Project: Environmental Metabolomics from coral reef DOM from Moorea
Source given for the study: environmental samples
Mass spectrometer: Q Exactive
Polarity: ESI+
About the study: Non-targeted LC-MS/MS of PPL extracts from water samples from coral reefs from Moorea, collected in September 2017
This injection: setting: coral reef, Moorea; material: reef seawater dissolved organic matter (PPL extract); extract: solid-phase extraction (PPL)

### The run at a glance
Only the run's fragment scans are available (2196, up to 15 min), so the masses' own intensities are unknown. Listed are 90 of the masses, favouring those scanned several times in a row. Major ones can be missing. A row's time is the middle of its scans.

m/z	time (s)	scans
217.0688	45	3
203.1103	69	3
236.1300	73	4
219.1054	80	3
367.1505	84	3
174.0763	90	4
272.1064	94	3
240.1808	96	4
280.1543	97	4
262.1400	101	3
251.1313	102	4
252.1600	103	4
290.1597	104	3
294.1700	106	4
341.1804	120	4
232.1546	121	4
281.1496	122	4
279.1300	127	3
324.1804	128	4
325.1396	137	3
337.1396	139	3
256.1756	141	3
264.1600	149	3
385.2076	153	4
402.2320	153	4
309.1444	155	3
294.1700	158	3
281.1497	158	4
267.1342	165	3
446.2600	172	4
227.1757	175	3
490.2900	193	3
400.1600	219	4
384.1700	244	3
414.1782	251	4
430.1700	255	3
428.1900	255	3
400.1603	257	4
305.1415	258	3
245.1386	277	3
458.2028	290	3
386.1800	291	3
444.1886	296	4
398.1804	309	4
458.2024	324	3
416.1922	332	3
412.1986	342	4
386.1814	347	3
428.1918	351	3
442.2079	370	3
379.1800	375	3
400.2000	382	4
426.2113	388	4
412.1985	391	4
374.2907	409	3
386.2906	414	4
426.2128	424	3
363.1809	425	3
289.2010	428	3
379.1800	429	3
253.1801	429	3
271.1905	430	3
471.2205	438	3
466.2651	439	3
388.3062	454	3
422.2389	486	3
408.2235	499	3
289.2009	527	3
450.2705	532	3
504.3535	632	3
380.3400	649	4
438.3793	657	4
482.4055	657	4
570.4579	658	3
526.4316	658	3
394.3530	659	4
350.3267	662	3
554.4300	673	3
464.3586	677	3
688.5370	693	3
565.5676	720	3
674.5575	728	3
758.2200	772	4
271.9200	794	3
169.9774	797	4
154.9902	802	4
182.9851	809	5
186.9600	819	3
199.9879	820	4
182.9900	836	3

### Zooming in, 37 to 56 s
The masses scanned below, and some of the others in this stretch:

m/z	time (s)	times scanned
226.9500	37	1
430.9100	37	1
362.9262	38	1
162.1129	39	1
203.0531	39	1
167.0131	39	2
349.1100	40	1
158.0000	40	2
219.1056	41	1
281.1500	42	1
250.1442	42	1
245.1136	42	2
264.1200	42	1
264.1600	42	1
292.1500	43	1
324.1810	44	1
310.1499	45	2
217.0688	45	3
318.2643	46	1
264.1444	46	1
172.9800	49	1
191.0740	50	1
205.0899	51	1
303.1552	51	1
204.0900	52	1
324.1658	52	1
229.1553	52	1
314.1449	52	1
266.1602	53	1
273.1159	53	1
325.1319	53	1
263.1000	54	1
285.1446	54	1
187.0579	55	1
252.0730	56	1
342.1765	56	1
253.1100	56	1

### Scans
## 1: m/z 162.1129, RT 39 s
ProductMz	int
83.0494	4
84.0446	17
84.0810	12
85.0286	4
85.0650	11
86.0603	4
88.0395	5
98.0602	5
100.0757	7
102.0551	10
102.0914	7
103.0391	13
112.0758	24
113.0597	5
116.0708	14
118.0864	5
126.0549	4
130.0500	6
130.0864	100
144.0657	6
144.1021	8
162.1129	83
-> The ion is C7H16NO3+.
Peak assignments: 83.0494 = C5H7O+ | 84.0446 = C4H6NO+ | 84.0810 = C5H10N+ (C2H6O3 lost) | 85.0650 = C5H9O+ (C2H7NO2 lost) | 86.0603 = C4H8NO+ (C3H8O2 lost) | 88.0395 = C3H6NO2+ (C4H10O lost) | 98.0602 = C5H8NO+ | 100.0757 = C5H10NO+ (C2H6O2 lost) | 102.0551 = C4H8NO2+ (C3H8O lost) | 102.0914 = C5H12NO+ (C2H4O2 lost) | 103.0391 = C4H7O3+ (C3H9N lost) | 112.0758 = C6H10NO+ | 113.0597 = C6H9O2+ | 116.0708 = C5H10NO2+ (C2H6O lost) | 118.0864 = C5H12NO2+ (C2H4O lost) | 130.0864 = C6H12NO2+ (CH4O lost) | 144.1021 = C7H14NO2+ (H2O lost) | 162.1129 = C7H16NO3+ (precursor)

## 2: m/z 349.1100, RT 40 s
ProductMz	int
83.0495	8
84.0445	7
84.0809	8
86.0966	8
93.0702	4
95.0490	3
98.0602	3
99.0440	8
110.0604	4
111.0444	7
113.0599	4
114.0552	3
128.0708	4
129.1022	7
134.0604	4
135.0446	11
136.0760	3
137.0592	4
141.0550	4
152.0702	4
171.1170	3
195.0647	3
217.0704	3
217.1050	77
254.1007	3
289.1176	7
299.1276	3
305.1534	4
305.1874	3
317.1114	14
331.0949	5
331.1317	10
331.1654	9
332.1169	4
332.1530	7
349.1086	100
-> Small ions: 141.0550 C7H9O3+, 129.1022 C6H13N2O+, 128.0708 C6H10NO2+, 111.0444 C6H7O2+, 99.0440 C5H7O2+, 93.0702 C7H9+, 86.0966 C5H12N+, 84.0809 C5H10N+, 84.0445 C4H6NO+, 83.0495 C5H7O+.

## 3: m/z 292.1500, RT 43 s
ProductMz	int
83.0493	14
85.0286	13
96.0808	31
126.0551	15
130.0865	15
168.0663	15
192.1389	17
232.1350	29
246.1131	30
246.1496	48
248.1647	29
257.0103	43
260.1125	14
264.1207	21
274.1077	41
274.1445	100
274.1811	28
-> Small ions: 130.0865 C6H12NO2+, 126.0551 C6H8NO2+, 96.0808 C6H10N+, 85.0286 C4H5O2+, 83.0493 C5H7O+.

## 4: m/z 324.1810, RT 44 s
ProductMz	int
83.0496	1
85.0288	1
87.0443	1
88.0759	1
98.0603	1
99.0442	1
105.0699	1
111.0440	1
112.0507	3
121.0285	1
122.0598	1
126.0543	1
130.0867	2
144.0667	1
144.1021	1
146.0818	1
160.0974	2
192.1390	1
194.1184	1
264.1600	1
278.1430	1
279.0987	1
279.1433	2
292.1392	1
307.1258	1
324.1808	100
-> Ion formula probably C17H26NO5+. A better scan would help confirm this.
Peak assignments: 83.0496 = C5H7O+ | 85.0288 = C4H5O2+ | 87.0443 = C4H7O2+ | 88.0759 = C4H10NO+ | 98.0603 = C5H8NO+ | 99.0442 = C5H7O2+ | 105.0699 = C8H9+ | 111.0440 = C6H7O2+ | 121.0285 = C7H5O2+ | 122.0598 = C7H8NO+ | 126.0543 = C6H8NO2+ | 130.0867 = C6H12NO2+ | 144.1021 = C7H14NO2+ | 146.0818 = C6H12NO3+ | 160.0974 = C7H14NO3+ | 192.1390 = C12H18NO+ | 194.1184 = C11H16NO2+ | 264.1600 = C15H22NO3+ (C2H4O2 lost) | 324.1808 = C17H26NO5+ (precursor)

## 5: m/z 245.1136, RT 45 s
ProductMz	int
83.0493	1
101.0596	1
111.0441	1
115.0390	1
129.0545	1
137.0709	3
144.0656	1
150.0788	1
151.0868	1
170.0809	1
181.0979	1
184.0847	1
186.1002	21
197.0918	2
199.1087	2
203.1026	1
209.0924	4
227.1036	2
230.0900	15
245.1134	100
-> [M+H]+ of C10H16N2O5, probably Palythine, COC1=C(NCC(=O)O)CC(O)(CO)CC1=N. Likely class: Carboxylic acids and derivatives.
Ranked candidates for C10H16N2O5 [M+H]+: Palythine, COC1=C(NCC(=O)O)CC(O)(CO)CC1=N 0.78 | not listed 0.22
Peak assignments: 101.0596 = C5H9O2+ | 111.0441 = C6H7O2+ | 129.0545 = C6H9O3+ | 137.0709 = C7H9N2O+ | 151.0868 = C8H11N2O+ (C2H6O4 lost) | 197.0918 = C9H13N2O3+ (CH4O2 lost) | 199.1087 = C9H15N2O3+ (CH2O2 lost) | 209.0924 = C10H13N2O3+ (2 H2O lost) | 227.1036 = C10H15N2O4+ (H2O lost) | 230.0900 = C9H14N2O5+• | 245.1134 = C10H17N2O5+ (precursor)

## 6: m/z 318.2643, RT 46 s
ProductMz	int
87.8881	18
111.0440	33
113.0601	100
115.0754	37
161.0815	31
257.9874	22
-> Candidate ion formulas, none certain: C17H36NO4+, score 0.83. If C17H36NO4+: assigned ions: 161.0815 C7H13O4+, 115.0754 C6H11O2+, 113.0601 C6H9O2+, 111.0440 C6H7O2+.

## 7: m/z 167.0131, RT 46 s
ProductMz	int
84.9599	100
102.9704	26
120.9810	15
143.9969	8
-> Likely inorganic or metal-containing ion.

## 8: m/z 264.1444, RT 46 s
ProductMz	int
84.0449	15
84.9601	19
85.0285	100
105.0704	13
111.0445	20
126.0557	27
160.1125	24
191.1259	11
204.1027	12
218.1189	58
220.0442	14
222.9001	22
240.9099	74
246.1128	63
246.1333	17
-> The ion is C11H22NO6+. A better scan would help confirm this.

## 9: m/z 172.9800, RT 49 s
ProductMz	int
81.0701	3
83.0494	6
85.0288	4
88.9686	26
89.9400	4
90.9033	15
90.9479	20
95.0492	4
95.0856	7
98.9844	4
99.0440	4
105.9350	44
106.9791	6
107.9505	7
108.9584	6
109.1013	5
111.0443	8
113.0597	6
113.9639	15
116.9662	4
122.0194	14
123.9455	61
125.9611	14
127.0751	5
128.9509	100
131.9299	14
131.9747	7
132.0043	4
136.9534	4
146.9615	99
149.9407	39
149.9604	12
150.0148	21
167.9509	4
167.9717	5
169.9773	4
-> Likely inorganic or metal-containing ion.

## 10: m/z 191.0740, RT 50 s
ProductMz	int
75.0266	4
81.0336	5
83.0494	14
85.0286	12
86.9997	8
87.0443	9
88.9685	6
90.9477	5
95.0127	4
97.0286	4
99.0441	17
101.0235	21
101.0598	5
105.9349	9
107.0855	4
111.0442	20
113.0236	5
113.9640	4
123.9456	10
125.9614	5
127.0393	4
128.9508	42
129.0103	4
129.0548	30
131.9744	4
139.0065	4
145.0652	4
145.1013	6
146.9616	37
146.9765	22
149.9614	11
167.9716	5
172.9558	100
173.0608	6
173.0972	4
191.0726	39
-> Ion formula probably C8H15O3S+. This spectrum alone may not be enough to confirm it.

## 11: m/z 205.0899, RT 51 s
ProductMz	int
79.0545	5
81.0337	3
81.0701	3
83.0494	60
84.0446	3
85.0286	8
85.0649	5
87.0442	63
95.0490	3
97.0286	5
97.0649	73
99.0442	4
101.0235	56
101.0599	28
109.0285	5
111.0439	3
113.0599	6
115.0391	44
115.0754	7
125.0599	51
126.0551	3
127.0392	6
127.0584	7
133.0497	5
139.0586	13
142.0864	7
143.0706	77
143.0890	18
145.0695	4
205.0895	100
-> Candidate ion formulas, none certain: C9H17O3S+, score 0.79. If C9H17O3S+: fragments: 143.0890 C8H15S+, 143.0706 C7H11O3+, 139.0586 C8H11S+, 127.0584 C7H11S+, 127.0392 C6H7O3+, 125.0599 C7H9O2+, 115.0754 C6H11O2+, 115.0391 C5H7O3+, 113.0599 C6H9O2+, 109.0285 C6H5O2+, 101.0599 C5H9O2+, 101.0235 C4H5O3+, 99.0442 C5H7O2+, 97.0649 C6H9O+, 97.0286 C5H5O2+, 87.0442 C4H7O2+, 85.0649 C5H9O+, 85.0286 C4H5O2+, 83.0494 C5H7O+, 79.0545 C6H7+.

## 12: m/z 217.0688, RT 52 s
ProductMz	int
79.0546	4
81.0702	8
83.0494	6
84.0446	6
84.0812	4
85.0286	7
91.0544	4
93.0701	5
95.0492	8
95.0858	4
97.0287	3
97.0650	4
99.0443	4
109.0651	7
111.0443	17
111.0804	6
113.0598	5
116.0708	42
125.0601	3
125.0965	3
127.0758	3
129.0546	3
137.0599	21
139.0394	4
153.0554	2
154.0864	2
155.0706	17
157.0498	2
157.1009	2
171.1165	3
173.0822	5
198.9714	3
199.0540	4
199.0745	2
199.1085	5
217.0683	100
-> Likely formula C7H14O6 ([M+Na]+, ion C7H14NaO6+).

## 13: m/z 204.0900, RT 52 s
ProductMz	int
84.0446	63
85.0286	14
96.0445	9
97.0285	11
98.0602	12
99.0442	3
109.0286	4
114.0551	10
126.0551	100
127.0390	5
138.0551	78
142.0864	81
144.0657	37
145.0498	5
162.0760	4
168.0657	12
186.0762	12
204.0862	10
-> Small ions: 138.0551 C7H8NO2+, 98.0602 C5H8NO+, 96.0445 C5H6NO+, 84.0446 C4H6NO+. Often a marker: 84.0446 (glutamate or glutamine fragment); isomers are possible.

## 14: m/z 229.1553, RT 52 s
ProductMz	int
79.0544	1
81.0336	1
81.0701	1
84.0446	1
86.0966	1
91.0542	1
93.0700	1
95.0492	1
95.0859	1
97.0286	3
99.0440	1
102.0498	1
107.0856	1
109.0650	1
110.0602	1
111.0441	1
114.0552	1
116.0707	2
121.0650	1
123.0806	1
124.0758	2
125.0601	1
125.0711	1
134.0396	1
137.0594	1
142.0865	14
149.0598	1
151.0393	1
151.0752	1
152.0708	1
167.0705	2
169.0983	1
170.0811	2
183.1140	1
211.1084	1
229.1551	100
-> Ion formula probably C11H21N2O3+.
Peak assignments: 79.0544 = C6H7+ | 81.0336 = C5H5O+ | 81.0701 = C6H9+ | 84.0446 = C4H6NO+ | 86.0966 = C5H12N+ | 91.0542 = C7H7+ | 93.0700 = C7H9+ | 95.0492 = C6H7O+ | 95.0859 = C7H11+ | 97.0286 = C5H5O2+ | 99.0440 = C5H7O2+ | 107.0856 = C8H11+ | 109.0650 = C7H9O+ | 110.0602 = C6H8NO+ | 111.0441 = C6H7O2+ | 114.0552 = C5H8NO2+ | 116.0707 = C5H10NO2+ | 121.0650 = C8H9O+ | 123.0806 = C8H11O+ | 124.0758 = C7H10NO+ | 125.0601 = C7H9O2+ | 125.0711 = C6H9N2O+ | 137.0594 = C8H9O2+ | 142.0865 = C7H12NO2+ (C4H9NO lost) | 151.0752 = C9H11O2+ | 152.0708 = C8H10NO2+ | 169.0983 = C8H13N2O2+ (C3H8O lost) | 170.0811 = C8H12NO3+ (C3H9N lost) | 229.1551 = C11H21N2O3+ (precursor)

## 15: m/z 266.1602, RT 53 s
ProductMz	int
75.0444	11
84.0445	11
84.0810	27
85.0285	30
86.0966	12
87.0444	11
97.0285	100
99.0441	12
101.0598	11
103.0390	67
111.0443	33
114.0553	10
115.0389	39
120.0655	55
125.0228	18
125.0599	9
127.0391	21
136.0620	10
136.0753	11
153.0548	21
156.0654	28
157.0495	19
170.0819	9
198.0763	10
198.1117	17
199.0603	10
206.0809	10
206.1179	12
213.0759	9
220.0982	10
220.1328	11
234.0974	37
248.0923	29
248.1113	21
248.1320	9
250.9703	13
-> Ion formula probably C11H24NO6+. A better scan would help confirm this.
Peak assignments: 75.0444 = C3H7O2+ | 84.0445 = C4H6NO+ | 84.0810 = C5H10N+ | 85.0285 = C4H5O2+ | 86.0966 = C5H12N+ | 87.0444 = C4H7O2+ | 97.0285 = C5H5O2+ | 99.0441 = C5H7O2+ | 101.0598 = C5H9O2+ | 103.0390 = C4H7O3+ | 111.0443 = C6H7O2+ | 114.0553 = C5H8NO2+ | 115.0389 = C5H7O3+ | 120.0655 = C4H10NO3+ | 125.0228 = C6H5O3+ | 125.0599 = C7H9O2+ | 127.0391 = C6H7O3+ | 136.0753 = C8H10NO+ | 153.0548 = C8H9O3+ | 170.0819 = C8H12NO3+ | 198.1117 = C10H16NO3+

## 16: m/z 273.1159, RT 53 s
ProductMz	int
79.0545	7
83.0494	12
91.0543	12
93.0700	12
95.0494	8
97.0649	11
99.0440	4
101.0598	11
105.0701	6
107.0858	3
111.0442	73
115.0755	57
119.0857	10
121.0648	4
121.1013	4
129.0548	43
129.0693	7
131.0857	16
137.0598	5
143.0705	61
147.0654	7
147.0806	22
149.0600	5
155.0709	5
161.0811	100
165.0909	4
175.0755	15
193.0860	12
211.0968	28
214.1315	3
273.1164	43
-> Candidate ion formulas, none certain: C13H21O4S+, score 0.87. The first would be C13H20O4S as [M+H]+. If C13H21O4S+: assigned ions: 211.0968 C11H15O4+, 193.0860 C11H13O3+, 175.0755 C11H11O2+, 165.0909 C10H13O2+, 161.0811 C7H13O4+, 155.0709 C8H11O3+, 149.0600 C9H9O2+, 147.0806 C10H11O+, 147.0654 C6H11O4+, 143.0705 C7H11O3+, 137.0598 C8H9O2+, 131.0857 C10H11+, 129.0693 C10H9+, 129.0548 C6H9O3+, 121.1013 C9H13+, 121.0648 C8H9O+, 119.0857 C9H11+, 115.0755 C6H11O2+, 111.0442 C6H7O2+, 105.0701 C8H9+, 101.0598 C5H9O2+, 97.0649 C6H9O+, 95.0494 C6H7O+, 93.0700 C7H9+, 91.0543 C7H7+, 83.0494 C5H7O+, 79.0545 C6H7+.

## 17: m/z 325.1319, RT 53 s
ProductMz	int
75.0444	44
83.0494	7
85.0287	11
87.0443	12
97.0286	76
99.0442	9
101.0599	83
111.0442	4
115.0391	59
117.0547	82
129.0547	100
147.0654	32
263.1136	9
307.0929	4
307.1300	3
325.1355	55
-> Candidate ion formulas, none certain: C13H25O7S+, score 0.85. The first would be C13H24O7S as [M+H]+. If C13H25O7S+: fragment formulas: 263.1136 C11H19O7+, 147.0654 C6H11O4+, 129.0547 C6H9O3+, 117.0547 C5H9O3+, 115.0391 C5H7O3+, 111.0442 C6H7O2+, 101.0599 C5H9O2+, 99.0442 C5H7O2+, 97.0286 C5H5O2+, 87.0443 C4H7O2+, 85.0287 C4H5O2+, 83.0494 C5H7O+, 75.0444 C3H7O2+.

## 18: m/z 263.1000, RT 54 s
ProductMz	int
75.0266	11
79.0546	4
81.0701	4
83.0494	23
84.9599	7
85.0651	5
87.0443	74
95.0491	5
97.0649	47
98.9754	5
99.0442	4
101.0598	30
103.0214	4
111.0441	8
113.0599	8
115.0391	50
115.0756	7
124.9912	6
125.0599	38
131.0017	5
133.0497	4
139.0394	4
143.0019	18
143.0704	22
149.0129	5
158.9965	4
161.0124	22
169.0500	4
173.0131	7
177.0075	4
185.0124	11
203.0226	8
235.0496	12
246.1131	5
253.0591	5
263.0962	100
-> Small ions: 169.0500 C8H9O4+, 143.0704 C7H11O3+, 139.0394 C7H7O3+, 133.0497 C5H9O4+, 125.0599 C7H9O2+, 115.0756 C6H11O2+, 115.0391 C5H7O3+, 113.0599 C6H9O2+, 111.0441 C6H7O2+, 101.0598 C5H9O2+, 99.0442 C5H7O2+, 97.0649 C6H9O+, 95.0491 C6H7O+, 87.0443 C4H7O2+, 85.0651 C5H9O+, 83.0494 C5H7O+, 81.0701 C6H9+, 79.0546 C6H7+.

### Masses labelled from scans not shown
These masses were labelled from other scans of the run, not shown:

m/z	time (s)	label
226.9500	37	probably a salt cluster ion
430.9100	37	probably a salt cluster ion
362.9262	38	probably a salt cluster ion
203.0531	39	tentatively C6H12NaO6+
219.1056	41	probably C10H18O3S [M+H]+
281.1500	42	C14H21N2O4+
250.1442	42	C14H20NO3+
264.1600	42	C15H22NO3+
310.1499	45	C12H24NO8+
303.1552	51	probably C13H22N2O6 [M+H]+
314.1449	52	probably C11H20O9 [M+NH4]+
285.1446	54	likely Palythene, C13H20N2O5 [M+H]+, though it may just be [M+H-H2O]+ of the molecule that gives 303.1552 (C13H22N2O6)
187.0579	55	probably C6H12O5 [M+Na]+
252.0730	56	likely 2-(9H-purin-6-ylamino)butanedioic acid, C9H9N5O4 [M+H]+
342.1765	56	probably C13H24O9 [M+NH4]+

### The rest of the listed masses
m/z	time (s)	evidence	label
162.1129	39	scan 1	C7H16NO3+
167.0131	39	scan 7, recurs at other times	probably an inorganic or metal-containing ion (perhaps background, or a peak's tail)
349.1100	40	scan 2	not assigned
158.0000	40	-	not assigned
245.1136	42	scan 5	likely Palythine, C10H16N2O5 [M+H]+
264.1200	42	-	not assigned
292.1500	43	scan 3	not assigned
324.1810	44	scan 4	tentatively C17H26NO5+
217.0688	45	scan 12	probably C7H14O6 [M+Na]+
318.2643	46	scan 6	not assigned
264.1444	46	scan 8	probably C11H22NO6+
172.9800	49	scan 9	probably an inorganic or metal-containing ion
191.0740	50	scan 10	tentatively C8H15O3S+
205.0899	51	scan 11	not assigned
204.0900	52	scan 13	not assigned
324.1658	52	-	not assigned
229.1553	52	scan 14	tentatively C11H21N2O3+
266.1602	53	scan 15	tentatively C11H24NO6+
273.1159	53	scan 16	not assigned
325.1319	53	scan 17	not assigned
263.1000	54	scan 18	not assigned
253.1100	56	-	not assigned